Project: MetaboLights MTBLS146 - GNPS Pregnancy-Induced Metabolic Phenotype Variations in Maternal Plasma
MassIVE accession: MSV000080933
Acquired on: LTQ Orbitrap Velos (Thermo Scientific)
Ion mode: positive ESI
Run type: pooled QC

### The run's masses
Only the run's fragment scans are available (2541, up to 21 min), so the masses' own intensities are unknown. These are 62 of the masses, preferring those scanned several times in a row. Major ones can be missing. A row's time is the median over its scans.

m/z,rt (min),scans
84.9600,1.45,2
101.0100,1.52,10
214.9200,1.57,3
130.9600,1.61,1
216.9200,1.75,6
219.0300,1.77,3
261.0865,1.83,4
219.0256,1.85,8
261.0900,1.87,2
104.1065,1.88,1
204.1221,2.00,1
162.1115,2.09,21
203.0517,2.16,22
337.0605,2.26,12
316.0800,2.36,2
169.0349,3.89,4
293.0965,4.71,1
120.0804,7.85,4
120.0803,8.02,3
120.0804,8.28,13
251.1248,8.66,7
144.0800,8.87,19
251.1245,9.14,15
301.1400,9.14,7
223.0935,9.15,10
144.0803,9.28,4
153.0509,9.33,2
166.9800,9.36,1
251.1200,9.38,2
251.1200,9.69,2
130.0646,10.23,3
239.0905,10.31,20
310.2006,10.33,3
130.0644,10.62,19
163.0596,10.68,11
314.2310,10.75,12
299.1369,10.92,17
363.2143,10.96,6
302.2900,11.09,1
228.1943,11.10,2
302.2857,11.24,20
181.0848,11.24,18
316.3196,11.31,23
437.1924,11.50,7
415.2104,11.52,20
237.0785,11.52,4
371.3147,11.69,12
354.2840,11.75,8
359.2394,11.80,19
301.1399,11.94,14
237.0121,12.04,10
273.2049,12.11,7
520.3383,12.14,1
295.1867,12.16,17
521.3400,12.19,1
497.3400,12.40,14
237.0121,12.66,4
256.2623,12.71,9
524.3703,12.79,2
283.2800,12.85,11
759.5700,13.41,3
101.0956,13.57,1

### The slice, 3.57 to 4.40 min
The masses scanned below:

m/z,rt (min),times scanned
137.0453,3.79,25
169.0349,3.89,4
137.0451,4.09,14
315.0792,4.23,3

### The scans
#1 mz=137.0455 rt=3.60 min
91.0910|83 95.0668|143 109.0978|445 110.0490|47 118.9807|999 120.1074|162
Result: Best ion formula, uncertain: C5H5N4O+. This scan alone may not settle the call. Much of the strong signal is not assigned to this ion.

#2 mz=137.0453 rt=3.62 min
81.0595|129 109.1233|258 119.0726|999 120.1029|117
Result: Best ion formula, uncertain: C4H9O5+. This scan alone may not settle the call. Much of the strong signal is not assigned to this ion.

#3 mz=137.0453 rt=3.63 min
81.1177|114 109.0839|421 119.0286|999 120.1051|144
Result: Best ion formula, uncertain: C4H9O5+. This scan alone may not settle the call. Much of the strong signal is not assigned to this ion.

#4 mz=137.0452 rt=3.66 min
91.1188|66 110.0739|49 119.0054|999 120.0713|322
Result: Best ion formula, uncertain: C4H9O5+. This scan alone may not settle the call. Much of the strong signal is not assigned to this ion.

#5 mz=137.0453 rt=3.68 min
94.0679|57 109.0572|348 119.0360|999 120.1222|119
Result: Best ion formula, uncertain: C5H5N4O+. Confidence 0.58.
Structure candidates for C5H4N4O [M+H]+, most likely first: Allopurinol, Oc1ncnc2n[nH]cc12 0.26; something else 0.74

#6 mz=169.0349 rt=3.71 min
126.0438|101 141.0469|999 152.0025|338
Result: Best ion formula, uncertain: C5H5N4O3+. This scan alone may not settle the call. Much of the strong signal is not assigned to this ion.

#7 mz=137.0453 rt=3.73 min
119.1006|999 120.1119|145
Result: Best ion formula, uncertain: C5H5N4O+. This scan alone may not settle the call. Much of the strong signal is not assigned to this ion.

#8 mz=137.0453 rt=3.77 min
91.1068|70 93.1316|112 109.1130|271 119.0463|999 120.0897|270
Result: Best ion formula, uncertain: C5H5N4O+. This scan alone may not settle the call. Much of the strong signal is not assigned to this ion.

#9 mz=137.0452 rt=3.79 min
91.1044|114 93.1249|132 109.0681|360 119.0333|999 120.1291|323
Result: Best ion formula, uncertain: C4H9O5+. Confidence 0.66.
Structure candidates for C4H8O5 [M+H]+, most likely first: Threonic acid, O=C(O)C(O)C(O)CO 0.10; something else 0.90

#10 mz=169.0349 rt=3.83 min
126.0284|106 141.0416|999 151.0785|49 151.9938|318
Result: Precursor loses HNCO to 126.0284. Likely Uric acid, O=c1[nH]c(=O)c2[nH]c(O)nc2[nH]1 (C5H4N4O3, [M+H]+). This scan alone may not settle the call. Confidence 0.70.
Structure candidates for C5H4N4O3 [M+H]+, most likely first: Uric acid, O=c1[nH]c(=O)c2[nH]c(O)nc2[nH]1 0.70; something else 0.30

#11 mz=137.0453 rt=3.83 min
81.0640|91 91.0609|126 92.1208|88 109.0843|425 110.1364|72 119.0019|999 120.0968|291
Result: Best ion formula, uncertain: C5H5N4O+. This scan alone may not settle the call. Much of the strong signal is not assigned to this ion.

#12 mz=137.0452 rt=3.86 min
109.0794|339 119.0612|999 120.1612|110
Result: Best ion formula, uncertain: C4H9O5+. This scan alone may not settle the call. Much of the strong signal is not assigned to this ion.

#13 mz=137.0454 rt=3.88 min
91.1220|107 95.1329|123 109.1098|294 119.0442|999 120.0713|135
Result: Best ion formula, uncertain: C4H9O5+. This scan alone may not settle the call. Much of the strong signal is not assigned to this ion.

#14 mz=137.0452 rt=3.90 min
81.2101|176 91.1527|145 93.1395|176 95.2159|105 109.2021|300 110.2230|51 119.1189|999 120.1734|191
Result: Best ion formula, uncertain: C4H9O5+. This scan alone may not settle the call. Much of the strong signal is not assigned to this ion.

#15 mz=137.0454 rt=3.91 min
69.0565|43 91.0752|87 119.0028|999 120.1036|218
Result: Best ion formula, uncertain: C5H5N4O+. This scan alone may not settle the call. Much of the strong signal is not assigned to this ion.

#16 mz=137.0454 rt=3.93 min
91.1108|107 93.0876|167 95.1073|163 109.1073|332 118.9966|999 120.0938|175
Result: Best ion formula, uncertain: C4H9O5+. This scan alone may not settle the call. Much of the strong signal is not assigned to this ion.

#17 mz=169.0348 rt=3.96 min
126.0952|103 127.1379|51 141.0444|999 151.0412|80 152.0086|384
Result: Precursor loses NH3 to 152.0086. Likely Uric acid, O=c1[nH]c(=O)c2[nH]c(O)nc2[nH]1 (C5H4N4O3, [M+H]+). Much of the strong signal is not assigned to this ion.

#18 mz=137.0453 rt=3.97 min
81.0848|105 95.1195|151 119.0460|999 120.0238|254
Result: Best ion formula, uncertain: C4H9O5+. This scan alone may not settle the call. Much of the strong signal is not assigned to this ion.

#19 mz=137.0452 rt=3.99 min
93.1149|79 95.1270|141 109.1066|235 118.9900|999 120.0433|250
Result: Best ion formula, uncertain: C4H9O5+. This scan alone may not settle the call. Much of the strong signal is not assigned to this ion.

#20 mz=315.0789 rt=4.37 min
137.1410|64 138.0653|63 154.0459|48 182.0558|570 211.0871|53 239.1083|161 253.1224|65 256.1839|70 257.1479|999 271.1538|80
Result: Best ion formula, uncertain: C10H16N2NaO8+. This scan alone may not settle the call. Much of the strong signal is not assigned to this ion.

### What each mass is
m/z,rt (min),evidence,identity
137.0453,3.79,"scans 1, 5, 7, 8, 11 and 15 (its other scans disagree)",tentatively C5H5N4O+ (the spectrum may be mixed)
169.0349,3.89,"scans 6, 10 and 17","likely Uric acid, C5H4N4O3 [M+H]+"
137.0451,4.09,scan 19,tentatively C4H9O5+ (the spectrum may be mixed)
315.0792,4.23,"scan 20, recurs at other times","tentatively C10H16N2NaO8+ (the spectrum may be mixed) (perhaps background, or a peak's tail)"